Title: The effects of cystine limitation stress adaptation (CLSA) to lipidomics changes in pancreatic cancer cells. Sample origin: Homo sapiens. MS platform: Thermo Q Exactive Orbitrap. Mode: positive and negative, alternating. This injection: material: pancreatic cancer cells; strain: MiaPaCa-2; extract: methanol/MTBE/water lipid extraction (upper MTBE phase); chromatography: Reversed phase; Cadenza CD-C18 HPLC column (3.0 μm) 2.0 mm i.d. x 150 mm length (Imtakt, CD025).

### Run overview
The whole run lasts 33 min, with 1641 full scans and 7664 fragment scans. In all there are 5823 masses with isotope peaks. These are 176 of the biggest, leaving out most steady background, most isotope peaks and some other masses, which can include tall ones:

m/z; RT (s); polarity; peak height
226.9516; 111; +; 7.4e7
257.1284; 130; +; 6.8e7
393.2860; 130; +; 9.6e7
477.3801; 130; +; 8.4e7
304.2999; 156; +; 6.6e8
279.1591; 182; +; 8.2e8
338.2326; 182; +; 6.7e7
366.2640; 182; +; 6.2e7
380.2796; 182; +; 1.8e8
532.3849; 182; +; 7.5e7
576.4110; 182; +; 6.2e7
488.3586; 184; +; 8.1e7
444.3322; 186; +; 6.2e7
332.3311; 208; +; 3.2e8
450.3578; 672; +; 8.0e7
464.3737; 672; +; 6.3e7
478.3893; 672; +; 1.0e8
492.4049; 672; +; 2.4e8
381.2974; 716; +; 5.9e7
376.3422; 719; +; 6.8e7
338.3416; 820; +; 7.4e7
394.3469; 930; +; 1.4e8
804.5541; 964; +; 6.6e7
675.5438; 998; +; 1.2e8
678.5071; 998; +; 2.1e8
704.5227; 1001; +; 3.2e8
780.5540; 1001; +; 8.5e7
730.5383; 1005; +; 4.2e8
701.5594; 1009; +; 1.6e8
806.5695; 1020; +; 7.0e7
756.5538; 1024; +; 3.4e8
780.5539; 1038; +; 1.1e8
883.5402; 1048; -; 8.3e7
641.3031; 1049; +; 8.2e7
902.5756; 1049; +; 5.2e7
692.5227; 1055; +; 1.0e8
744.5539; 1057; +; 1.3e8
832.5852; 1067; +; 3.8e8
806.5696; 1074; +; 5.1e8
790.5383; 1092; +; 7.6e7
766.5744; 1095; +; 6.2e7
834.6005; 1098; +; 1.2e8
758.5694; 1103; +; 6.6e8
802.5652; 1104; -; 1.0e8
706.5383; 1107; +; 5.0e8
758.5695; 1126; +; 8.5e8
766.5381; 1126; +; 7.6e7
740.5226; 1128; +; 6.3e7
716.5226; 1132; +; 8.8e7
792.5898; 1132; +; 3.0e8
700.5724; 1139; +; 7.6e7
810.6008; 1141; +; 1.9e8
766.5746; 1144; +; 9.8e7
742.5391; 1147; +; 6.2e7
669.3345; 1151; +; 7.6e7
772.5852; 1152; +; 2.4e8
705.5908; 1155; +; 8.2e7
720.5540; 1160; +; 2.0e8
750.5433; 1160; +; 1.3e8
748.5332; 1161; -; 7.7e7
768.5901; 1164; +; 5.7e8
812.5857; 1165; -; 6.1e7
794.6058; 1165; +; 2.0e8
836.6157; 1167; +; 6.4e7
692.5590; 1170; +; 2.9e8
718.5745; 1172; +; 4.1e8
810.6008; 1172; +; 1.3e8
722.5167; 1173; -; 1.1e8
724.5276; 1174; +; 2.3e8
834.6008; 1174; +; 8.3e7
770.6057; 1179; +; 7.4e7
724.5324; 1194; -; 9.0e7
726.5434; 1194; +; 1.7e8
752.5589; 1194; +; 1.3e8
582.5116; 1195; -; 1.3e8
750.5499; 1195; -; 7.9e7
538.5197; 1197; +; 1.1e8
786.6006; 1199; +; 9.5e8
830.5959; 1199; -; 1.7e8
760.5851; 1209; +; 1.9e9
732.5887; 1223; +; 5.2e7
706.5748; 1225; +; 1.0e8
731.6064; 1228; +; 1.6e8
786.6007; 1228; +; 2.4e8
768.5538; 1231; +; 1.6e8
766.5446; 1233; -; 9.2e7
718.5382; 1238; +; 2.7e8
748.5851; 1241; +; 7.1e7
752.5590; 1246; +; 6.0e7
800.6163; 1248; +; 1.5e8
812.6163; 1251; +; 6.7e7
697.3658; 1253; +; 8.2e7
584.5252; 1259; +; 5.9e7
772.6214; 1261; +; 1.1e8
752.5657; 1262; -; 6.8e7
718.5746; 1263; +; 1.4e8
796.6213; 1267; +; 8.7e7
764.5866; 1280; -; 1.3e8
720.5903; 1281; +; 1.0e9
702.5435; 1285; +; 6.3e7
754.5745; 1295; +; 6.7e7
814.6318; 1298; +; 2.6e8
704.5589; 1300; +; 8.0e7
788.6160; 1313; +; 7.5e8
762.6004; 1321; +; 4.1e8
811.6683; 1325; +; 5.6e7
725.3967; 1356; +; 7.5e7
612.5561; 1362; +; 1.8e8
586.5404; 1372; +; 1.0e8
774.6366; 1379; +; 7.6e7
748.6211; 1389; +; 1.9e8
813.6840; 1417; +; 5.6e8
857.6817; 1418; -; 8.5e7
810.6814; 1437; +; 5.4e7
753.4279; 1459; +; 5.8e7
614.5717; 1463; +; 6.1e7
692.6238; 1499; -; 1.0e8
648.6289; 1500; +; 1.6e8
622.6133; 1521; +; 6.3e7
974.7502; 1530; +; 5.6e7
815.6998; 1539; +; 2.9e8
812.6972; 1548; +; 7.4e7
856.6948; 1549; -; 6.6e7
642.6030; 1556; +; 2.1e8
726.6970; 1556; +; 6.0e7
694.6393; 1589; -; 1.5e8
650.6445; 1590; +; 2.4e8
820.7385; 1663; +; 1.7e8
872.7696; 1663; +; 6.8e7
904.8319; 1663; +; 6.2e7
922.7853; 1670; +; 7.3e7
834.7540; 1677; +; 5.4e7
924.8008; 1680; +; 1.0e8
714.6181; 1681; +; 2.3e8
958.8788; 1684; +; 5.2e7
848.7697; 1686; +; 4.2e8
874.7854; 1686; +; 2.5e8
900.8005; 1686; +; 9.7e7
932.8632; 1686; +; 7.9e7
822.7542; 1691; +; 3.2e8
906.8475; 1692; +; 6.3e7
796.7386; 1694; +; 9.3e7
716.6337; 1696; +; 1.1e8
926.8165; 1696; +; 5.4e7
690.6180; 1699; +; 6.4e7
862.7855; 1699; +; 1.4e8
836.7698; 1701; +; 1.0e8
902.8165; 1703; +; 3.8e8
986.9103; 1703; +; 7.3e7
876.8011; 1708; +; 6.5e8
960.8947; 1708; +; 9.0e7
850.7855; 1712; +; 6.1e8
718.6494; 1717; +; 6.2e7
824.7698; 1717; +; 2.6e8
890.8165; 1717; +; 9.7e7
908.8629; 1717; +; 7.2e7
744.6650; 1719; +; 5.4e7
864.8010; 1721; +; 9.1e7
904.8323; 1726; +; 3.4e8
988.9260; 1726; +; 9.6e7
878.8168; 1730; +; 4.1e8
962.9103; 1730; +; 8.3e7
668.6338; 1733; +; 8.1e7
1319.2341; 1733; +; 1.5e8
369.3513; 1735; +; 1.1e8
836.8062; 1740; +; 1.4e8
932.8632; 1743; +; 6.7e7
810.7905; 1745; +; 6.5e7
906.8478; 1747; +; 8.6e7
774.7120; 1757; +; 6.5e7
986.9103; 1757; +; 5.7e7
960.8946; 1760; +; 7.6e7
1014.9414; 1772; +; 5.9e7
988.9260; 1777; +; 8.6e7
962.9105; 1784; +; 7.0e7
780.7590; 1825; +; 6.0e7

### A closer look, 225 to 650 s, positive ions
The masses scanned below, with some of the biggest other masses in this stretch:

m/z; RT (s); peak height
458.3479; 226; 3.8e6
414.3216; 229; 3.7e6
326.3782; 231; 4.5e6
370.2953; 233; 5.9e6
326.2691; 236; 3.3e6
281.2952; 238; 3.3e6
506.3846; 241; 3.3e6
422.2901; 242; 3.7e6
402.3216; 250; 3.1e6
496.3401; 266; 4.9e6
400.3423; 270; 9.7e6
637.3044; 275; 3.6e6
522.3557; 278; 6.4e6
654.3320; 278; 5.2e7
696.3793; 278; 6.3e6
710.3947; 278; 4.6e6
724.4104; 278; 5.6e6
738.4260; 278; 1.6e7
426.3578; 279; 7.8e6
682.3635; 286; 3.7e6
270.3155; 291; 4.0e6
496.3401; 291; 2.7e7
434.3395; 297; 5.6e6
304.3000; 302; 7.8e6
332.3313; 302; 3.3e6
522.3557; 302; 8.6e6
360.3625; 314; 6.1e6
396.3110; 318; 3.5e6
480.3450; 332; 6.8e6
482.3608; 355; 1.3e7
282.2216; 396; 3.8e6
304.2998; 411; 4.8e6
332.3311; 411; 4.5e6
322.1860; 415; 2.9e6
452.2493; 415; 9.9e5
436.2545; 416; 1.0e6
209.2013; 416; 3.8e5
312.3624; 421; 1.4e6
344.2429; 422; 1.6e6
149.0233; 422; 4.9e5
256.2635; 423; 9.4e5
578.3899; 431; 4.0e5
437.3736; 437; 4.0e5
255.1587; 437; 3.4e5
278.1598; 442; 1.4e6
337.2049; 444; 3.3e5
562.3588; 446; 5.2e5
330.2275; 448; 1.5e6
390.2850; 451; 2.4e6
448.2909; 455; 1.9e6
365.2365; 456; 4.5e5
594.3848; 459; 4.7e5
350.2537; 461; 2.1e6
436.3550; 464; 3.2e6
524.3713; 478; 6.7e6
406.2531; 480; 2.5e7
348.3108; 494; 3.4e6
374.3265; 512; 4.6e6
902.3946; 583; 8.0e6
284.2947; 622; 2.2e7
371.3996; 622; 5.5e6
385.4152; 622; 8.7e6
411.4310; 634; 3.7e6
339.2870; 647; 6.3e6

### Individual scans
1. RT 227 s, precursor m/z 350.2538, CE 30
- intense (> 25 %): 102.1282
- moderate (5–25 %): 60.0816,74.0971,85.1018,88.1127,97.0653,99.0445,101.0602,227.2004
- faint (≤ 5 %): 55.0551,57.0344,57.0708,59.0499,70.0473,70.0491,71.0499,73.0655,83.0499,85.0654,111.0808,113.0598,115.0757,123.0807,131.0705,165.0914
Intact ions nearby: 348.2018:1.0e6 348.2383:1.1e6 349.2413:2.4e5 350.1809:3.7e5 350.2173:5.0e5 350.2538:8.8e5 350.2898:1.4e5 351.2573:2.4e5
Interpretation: Ion formula probably C17H36NO6+. The spectrum may be mixed.
Peak formulas, by exact mass: m/z 85.1018 C6H13+ | m/z 97.0653 C6H9O+ | m/z 99.0445 C5H7O2+ | m/z 101.0602 C5H9O2+ | m/z 111.0808 C7H11O+ | m/z 113.0598 C6H9O2+ | m/z 227.2004 C14H27O2+

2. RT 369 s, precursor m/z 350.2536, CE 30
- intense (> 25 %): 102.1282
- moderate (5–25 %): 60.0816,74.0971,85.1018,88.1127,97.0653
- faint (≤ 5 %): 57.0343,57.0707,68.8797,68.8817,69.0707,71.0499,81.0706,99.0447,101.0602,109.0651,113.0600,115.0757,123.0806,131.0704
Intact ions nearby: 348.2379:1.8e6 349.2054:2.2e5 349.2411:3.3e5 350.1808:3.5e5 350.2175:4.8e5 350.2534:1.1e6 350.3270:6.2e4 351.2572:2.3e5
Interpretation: Ion formula probably C17H36NO6+.
Peak formulas, by exact mass: m/z 85.1018 C6H13+ | m/z 97.0653 C6H9O+ | m/z 113.0600 C6H9O2+

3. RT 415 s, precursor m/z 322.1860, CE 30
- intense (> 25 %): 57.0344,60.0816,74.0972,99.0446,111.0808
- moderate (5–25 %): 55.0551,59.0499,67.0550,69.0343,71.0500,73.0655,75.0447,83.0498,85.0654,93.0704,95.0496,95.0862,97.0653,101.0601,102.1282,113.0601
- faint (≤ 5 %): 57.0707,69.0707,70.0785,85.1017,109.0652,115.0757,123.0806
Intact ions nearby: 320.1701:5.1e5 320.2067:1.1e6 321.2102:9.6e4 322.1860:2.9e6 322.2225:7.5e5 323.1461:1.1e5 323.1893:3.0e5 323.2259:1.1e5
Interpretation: Ion formula probably C14H28NO7+.
Peak formulas, by exact mass: m/z 55.0551 C4H7+ | m/z 57.0344 C3H5O+ | m/z 59.0499 C3H7O+ | m/z 67.0550 C5H7+ | m/z 69.0343 C4H5O+ | m/z 71.0500 C4H7O+ | m/z 73.0655 C4H9O+ | m/z 75.0447 C3H7O2+ | m/z 83.0498 C5H7O+ | m/z 85.0654 C5H9O+ | m/z 93.0704 C7H9+ | m/z 95.0496 C6H7O+ | m/z 95.0862 C7H11+ | m/z 97.0653 C6H9O+ | m/z 99.0446 C5H7O2+ | m/z 101.0601 C5H9O2+ | m/z 111.0808 C7H11O+ | m/z 113.0601 C6H9O2+

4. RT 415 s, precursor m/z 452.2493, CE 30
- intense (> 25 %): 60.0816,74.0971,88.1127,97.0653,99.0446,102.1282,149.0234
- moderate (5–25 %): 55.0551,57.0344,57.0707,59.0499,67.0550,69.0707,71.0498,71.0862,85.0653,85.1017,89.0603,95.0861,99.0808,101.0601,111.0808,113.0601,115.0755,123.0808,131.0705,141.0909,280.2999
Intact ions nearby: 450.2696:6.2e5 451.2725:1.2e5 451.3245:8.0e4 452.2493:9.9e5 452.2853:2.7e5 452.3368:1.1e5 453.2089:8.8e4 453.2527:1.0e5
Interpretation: Candidate ion formulas, none certain: C20H38NO10+ 0.86. Under C20H38NO10+: fragment formulas: 149.0234 C8H5O3+, 141.0909 C8H13O2+, 131.0705 C6H11O3+, 123.0808 C8H11O+, 115.0755 C6H11O2+, 113.0601 C6H9O2+, 111.0808 C7H11O+, 101.0601 C5H9O2+, 99.0808 C6H11O+, 99.0446 C5H7O2+, 97.0653 C6H9O+, 95.0861 C7H11+, 89.0603 C4H9O2+, 85.1017 C6H13+, 85.0653 C5H9O+, 71.0862 C5H11+, 71.0498 C4H7O+, 69.0707 C5H9+, 67.0550 C5H7+, 59.0499 C3H7O+, 57.0707 C4H9+, 57.0344 C3H5O+, 55.0551 C4H7+.

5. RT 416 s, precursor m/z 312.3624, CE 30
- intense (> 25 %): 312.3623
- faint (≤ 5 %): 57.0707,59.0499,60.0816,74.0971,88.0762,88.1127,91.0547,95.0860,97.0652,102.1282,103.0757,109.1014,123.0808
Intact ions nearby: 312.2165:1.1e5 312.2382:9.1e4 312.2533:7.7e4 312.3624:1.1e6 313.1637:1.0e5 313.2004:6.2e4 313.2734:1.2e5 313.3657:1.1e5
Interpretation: Ion formula probably C21H46N+.

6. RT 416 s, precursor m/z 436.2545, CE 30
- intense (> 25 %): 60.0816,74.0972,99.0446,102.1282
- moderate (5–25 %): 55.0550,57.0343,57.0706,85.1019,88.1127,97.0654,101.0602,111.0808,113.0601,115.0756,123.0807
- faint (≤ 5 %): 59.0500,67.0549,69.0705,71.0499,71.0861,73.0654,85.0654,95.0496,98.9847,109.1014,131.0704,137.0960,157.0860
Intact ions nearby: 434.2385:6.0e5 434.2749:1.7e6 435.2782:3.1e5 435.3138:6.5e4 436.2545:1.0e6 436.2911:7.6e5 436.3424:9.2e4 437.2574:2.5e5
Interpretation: Ion formula probably C20H38NO9+. This spectrum alone may not be enough to confirm it.
Peak formulas, by exact mass: m/z 55.0550 C4H7+ | m/z 57.0343 C3H5O+ | m/z 57.0706 C4H9+ | m/z 71.0499 C4H7O+ | m/z 73.0654 C4H9O+ | m/z 85.1019 C6H13+ | m/z 97.0654 C6H9O+ | m/z 99.0446 C5H7O2+ | m/z 101.0602 C5H9O2+ | m/z 111.0808 C7H11O+ | m/z 113.0601 C6H9O2+ | m/z 115.0756 C6H11O2+ | m/z 123.0807 C8H11O+

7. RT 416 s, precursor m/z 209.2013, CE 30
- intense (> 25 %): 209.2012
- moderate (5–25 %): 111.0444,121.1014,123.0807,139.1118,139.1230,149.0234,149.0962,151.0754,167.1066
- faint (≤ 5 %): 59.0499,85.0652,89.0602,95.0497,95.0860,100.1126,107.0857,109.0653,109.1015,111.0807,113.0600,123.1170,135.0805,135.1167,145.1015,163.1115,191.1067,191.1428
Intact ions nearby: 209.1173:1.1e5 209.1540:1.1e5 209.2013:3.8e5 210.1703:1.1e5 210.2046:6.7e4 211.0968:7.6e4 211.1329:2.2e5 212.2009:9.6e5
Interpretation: Ion formula probably C13H25N2+. This spectrum alone may not be enough to confirm it.

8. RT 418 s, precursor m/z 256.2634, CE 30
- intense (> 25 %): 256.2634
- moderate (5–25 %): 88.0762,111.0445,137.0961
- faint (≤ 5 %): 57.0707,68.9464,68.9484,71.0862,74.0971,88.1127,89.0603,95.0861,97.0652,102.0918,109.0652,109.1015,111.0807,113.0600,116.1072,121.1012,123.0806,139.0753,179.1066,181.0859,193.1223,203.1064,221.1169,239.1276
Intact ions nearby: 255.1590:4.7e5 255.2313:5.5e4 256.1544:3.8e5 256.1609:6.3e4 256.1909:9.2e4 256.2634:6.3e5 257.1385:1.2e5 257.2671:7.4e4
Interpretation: Ion formula probably C16H34NO+.

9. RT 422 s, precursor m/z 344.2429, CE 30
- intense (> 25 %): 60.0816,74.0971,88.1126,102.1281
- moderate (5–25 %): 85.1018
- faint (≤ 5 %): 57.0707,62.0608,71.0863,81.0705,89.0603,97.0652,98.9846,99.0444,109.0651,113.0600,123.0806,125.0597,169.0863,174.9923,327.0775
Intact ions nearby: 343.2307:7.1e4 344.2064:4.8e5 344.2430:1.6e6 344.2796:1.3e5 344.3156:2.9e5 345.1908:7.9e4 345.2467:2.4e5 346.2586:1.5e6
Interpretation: Ion formula probably C18H34NO5+.
Peak formulas, by exact mass: m/z 57.0707 C4H9+ | m/z 60.0816 C3H10N+ | m/z 74.0971 C4H12N+ | m/z 85.1018 C6H13+ | m/z 88.1126 C5H14N+ | m/z 102.1281 C6H16N+

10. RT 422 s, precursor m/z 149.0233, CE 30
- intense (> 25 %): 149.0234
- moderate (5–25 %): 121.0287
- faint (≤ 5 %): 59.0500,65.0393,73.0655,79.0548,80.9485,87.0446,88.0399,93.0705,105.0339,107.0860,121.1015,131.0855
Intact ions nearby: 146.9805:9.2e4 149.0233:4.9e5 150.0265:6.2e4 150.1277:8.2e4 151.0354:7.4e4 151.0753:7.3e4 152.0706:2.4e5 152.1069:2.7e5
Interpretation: The ion is C8H5O3+.

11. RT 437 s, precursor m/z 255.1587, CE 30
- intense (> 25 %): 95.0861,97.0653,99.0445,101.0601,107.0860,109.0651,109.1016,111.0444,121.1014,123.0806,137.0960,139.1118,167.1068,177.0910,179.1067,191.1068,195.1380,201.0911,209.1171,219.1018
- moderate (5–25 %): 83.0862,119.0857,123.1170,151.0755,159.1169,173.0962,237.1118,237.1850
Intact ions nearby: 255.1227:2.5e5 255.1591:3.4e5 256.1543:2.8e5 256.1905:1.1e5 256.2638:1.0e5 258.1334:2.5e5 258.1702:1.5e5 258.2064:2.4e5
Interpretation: Likely formula C14H22O4 ([M+H]+, ion C14H23O4+).
Peak formulas, by exact mass: m/z 83.0862 C6H11+ | m/z 95.0861 C7H11+ | m/z 97.0653 C6H9O+ | m/z 99.0445 C5H7O2+ | m/z 101.0601 C5H9O2+ | m/z 107.0860 C8H11+ | m/z 109.0651 C7H9O+ | m/z 109.1016 C8H13+ | m/z 111.0444 C6H7O2+ | m/z 119.0857 C9H11+ | m/z 121.1014 C9H13+ | m/z 123.0806 C8H11O+ | m/z 123.1170 C9H15+ | m/z 137.0960 C9H13O+ | m/z 139.1118 C9H15O+ | m/z 151.0755 C9H11O2+ | m/z 159.1169 C12H15+ | m/z 167.1068 C10H15O2+ (C4H8O2 lost) | m/z 173.0962 C12H13O+ | m/z 177.0910 C11H13O2+ | m/z 179.1067 C11H15O2+ (C3H8O2 lost) | m/z 191.1068 C12H15O2+ | m/z 195.1380 C12H19O2+ (C2H4O2 lost) | m/z 209.1171 C12H17O3+ (C2H6O lost)

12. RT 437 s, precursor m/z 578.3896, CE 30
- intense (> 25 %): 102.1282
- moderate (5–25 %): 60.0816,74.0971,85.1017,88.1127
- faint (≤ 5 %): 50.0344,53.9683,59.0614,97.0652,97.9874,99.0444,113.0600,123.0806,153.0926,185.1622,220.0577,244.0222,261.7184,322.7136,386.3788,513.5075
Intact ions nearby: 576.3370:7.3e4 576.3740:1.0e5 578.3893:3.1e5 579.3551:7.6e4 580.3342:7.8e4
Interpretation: By mass alone: 102.1282 C6H16N+, 88.1127 C5H14N+, 85.1017 C6H13+, 74.0971 C4H12N+, 60.0816 C3H10N+. Candidate ion formulas, none certain: C29H56NO10+ 0.46.

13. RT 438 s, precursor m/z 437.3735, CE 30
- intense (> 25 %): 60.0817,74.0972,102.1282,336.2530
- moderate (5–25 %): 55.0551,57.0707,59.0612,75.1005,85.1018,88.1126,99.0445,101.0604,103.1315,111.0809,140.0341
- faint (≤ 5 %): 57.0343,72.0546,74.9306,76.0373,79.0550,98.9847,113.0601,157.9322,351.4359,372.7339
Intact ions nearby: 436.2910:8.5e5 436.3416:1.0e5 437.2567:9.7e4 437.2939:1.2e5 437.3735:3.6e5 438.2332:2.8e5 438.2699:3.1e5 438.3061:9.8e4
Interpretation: Candidate ion formulas, none certain: C26H49N2O3+ 0.77. If right, neutral C26H48N2O3, [M+H]+. Under C26H49N2O3+: fragments: 336.2530 C20H34NO3+, 140.0341 C6H6NO3+, 113.0601 C6H9O2+, 111.0809 C7H11O+, 102.1282 C6H16N+, 101.0604 C5H9O2+, 99.0445 C5H7O2+, 88.1126 C5H14N+, 85.1018 C6H13+, 74.0972 C4H12N+, 60.0817 C3H10N+, 59.0612 C2H7N2+, 57.0707 C4H9+, 57.0343 C3H5O+, 55.0551 C4H7+.

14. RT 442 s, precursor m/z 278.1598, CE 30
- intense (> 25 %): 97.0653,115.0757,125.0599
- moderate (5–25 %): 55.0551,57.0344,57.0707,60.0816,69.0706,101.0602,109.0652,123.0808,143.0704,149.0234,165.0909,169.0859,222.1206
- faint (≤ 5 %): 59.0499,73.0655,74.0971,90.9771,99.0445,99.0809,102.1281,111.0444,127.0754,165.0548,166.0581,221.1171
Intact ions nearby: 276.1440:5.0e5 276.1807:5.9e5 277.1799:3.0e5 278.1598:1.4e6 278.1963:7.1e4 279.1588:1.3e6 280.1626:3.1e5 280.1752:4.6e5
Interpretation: Likely formula C12H20O6 ([M+NH4]+, ion C12H24NO6+).
Peak formulas, by exact mass: m/z 55.0551 C4H7+ | m/z 57.0344 C3H5O+ | m/z 57.0707 C4H9+ | m/z 59.0499 C3H7O+ | m/z 69.0706 C5H9+ | m/z 73.0655 C4H9O+ | m/z 97.0653 C6H9O+ | m/z 99.0809 C6H11O+ | m/z 101.0602 C5H9O2+ | m/z 109.0652 C7H9O+ | m/z 115.0757 C6H11O2+ | m/z 123.0808 C8H11O+ | m/z 125.0599 C7H9O2+ | m/z 143.0704 C7H11O3+ | m/z 149.0234 C8H5O3+ | m/z 165.0909 C10H13O2+ | m/z 169.0859 C9H13O3+

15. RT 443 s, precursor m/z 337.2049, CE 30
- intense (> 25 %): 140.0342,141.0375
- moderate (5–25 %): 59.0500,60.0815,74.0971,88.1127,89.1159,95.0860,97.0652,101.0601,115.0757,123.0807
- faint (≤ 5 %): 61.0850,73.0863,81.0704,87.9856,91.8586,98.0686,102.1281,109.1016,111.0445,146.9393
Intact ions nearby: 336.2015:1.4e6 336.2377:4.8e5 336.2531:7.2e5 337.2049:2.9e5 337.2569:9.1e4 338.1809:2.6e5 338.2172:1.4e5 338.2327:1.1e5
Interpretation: By mass alone: 123.0807 C8H11O+, 115.0757 C6H11O2+, 101.0601 C5H9O2+, 97.0652 C6H9O+, 95.0860 C7H11+, 88.1127 C5H14N+, 74.0971 C4H12N+, 60.0815 C3H10N+, 59.0500 C3H7O+.

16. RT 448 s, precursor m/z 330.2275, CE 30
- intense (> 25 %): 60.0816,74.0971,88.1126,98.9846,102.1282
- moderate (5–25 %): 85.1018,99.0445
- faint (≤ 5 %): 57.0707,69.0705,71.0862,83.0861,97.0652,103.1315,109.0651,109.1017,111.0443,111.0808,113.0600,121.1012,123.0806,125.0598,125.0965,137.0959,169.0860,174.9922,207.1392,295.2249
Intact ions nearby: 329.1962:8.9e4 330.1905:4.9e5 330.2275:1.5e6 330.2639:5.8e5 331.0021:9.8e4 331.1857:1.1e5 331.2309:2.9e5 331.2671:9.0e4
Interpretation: Ion formula probably C17H32NO5+. This ion alone may not settle the call.
Peak formulas, by exact mass: m/z 60.0816 C3H10N+ | m/z 74.0971 C4H12N+ | m/z 85.1018 C6H13+ | m/z 88.1126 C5H14N+ | m/z 99.0445 C5H7O2+ | m/z 102.1282 C6H16N+ | m/z 123.0806 C8H11O+ | m/z 169.0860 C9H13O3+

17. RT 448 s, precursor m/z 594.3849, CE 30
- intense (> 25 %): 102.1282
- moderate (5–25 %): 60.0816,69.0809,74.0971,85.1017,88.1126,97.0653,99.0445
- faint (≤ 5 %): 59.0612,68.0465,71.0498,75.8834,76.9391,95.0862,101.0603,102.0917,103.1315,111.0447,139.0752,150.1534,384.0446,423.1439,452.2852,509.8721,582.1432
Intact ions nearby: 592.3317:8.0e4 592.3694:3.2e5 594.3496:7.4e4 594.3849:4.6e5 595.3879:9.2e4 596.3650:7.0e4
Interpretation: Candidate ion formulas, none certain: C29H56NO11+ 0.66. Under C29H56NO11+: assigned ions: 99.0445 C5H7O2+, 97.0653 C6H9O+, 85.1017 C6H13+.

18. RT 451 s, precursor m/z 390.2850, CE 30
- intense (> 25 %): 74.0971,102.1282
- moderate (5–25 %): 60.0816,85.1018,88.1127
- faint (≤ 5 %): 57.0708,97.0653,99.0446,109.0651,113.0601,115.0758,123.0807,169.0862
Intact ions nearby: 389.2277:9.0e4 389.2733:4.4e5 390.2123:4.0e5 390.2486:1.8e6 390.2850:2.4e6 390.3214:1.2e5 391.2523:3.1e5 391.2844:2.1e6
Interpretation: By mass alone: 102.1282 C6H16N+, 88.1127 C5H14N+, 85.1018 C6H13+, 74.0971 C4H12N+, 60.0816 C3H10N+. Candidate ion formulas, none certain: C20H40NO6+ 0.90.

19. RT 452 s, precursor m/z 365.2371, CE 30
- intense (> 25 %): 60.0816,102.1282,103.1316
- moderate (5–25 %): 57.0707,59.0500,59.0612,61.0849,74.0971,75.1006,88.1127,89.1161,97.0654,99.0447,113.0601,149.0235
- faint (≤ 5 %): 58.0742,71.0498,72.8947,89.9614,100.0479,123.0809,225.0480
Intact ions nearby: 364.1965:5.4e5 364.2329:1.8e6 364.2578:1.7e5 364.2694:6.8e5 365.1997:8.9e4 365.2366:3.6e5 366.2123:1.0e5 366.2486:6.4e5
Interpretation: By mass alone: 113.0601 C6H9O2+, 102.1282 C6H16N+, 99.0447 C5H7O2+, 97.0654 C6H9O+, 88.1127 C5H14N+, 74.0971 C4H12N+, 60.0816 C3H10N+, 59.0612 C2H7N2+.

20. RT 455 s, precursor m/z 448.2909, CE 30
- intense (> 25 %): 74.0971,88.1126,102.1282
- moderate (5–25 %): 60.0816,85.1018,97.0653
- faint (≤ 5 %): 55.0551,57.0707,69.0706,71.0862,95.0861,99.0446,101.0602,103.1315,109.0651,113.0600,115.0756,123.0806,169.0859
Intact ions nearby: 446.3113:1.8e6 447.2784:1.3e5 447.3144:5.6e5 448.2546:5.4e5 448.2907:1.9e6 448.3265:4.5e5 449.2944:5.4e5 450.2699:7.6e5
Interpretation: Candidate ion formulas, none certain: C22H42NO8+ 0.83. Under C22H42NO8+: assigned product ions: 97.0653 C6H9O+, 85.1018 C6H13+.

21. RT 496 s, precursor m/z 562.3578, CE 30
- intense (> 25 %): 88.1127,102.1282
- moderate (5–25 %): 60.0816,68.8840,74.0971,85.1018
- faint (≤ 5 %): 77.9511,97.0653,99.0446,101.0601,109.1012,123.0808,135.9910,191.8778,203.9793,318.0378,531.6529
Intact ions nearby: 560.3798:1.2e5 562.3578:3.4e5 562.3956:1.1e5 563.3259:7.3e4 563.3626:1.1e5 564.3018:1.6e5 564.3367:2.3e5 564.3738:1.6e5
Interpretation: By mass alone: 102.1282 C6H16N+, 88.1127 C5H14N+, 85.1018 C6H13+, 74.0971 C4H12N+, 60.0816 C3H10N+. Candidate ion formulas, none certain: C28H52NO10+ 0.71.

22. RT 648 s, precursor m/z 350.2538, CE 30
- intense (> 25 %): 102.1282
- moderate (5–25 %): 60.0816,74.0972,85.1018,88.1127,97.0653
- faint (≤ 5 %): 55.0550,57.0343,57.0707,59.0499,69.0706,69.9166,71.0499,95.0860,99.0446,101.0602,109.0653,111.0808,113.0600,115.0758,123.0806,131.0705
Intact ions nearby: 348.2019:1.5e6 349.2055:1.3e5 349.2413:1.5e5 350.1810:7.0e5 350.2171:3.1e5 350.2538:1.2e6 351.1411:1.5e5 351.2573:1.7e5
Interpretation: Ion formula probably C17H36NO6+.
Peak formulas, by exact mass: m/z 85.1018 C6H13+ | m/z 97.0653 C6H9O+ | m/z 99.0446 C5H7O2+ | m/z 101.0602 C5H9O2+

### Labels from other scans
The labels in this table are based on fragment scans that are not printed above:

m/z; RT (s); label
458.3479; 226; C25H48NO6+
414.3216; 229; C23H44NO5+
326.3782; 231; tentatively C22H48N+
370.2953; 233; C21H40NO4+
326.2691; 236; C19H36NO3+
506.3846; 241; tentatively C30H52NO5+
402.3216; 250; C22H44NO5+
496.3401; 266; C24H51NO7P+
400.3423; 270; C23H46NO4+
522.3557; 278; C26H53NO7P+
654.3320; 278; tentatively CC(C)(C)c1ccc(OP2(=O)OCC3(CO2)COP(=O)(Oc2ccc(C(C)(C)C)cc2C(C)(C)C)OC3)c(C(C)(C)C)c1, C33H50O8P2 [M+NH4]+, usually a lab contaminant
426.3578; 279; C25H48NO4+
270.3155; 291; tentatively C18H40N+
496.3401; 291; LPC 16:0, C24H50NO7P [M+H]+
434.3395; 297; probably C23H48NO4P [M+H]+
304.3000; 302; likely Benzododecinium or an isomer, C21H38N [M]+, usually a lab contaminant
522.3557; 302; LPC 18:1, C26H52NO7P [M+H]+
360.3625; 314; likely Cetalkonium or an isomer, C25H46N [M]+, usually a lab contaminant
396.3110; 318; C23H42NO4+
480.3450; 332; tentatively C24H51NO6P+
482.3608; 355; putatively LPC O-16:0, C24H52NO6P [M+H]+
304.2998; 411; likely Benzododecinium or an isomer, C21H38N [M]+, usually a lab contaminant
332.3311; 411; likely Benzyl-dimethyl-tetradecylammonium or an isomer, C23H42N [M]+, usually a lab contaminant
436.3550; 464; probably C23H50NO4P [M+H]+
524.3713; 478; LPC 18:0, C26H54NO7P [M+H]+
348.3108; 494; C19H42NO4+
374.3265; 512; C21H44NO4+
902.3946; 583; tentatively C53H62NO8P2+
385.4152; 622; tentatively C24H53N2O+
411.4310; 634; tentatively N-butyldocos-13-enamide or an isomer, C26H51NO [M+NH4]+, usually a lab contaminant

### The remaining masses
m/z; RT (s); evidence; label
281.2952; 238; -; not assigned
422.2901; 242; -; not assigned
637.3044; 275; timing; probably [M+H]+ of the molecule that gives 654.3320 (C33H50O8P2), usually a lab contaminant
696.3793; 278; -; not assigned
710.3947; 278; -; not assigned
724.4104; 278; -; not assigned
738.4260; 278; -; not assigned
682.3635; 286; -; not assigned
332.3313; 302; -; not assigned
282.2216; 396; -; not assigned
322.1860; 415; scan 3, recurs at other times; tentatively C14H28NO7+ (perhaps background, or a peak's tail)
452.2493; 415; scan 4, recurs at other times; not assigned (perhaps background, or a peak's tail)
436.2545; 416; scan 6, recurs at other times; tentatively C20H38NO9+ (perhaps background, or a peak's tail)
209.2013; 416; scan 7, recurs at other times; tentatively C13H25N2+ (perhaps background, or a peak's tail)
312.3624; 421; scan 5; tentatively C21H46N+
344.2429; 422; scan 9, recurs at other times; tentatively C18H34NO5+ (perhaps background, or a peak's tail)
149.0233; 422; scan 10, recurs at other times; probably C8H5O3+ (perhaps background, or a peak's tail)
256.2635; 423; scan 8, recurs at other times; tentatively C16H34NO+ (perhaps background, or a peak's tail)
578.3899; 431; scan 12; not assigned
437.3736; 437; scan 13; not assigned
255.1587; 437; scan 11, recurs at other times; probably C14H22O4 [M+H]+ (perhaps background, or a peak's tail)
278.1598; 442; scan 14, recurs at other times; probably C12H20O6 [M+NH4]+ (perhaps background, or a peak's tail)
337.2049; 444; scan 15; not assigned
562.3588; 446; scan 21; not assigned
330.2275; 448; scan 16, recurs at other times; tentatively C17H32NO5+ (perhaps background, or a peak's tail)
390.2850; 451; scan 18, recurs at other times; not assigned (perhaps background, or a peak's tail)
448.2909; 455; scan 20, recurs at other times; not assigned (perhaps background, or a peak's tail)
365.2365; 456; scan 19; not assigned
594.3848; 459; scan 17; not assigned
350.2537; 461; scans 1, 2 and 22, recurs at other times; tentatively C17H36NO6+ (the spectrum may be mixed) (perhaps background, or a peak's tail)
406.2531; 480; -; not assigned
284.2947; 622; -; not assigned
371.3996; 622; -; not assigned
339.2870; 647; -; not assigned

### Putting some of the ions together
- At 278 s, 2 masses probably come from one molecule, tentatively CC(C)(C)c1ccc(OP2(=O)OCC3(CO2)COP(=O)(Oc2ccc(C(C)(C)C)cc2C(C)(C)C)OC3)c(C(C)(C)C)c1 (C33H50O8P2), usually a lab contaminant: 654.3320 [M+NH4]+ and 637.3044 [M+H]+.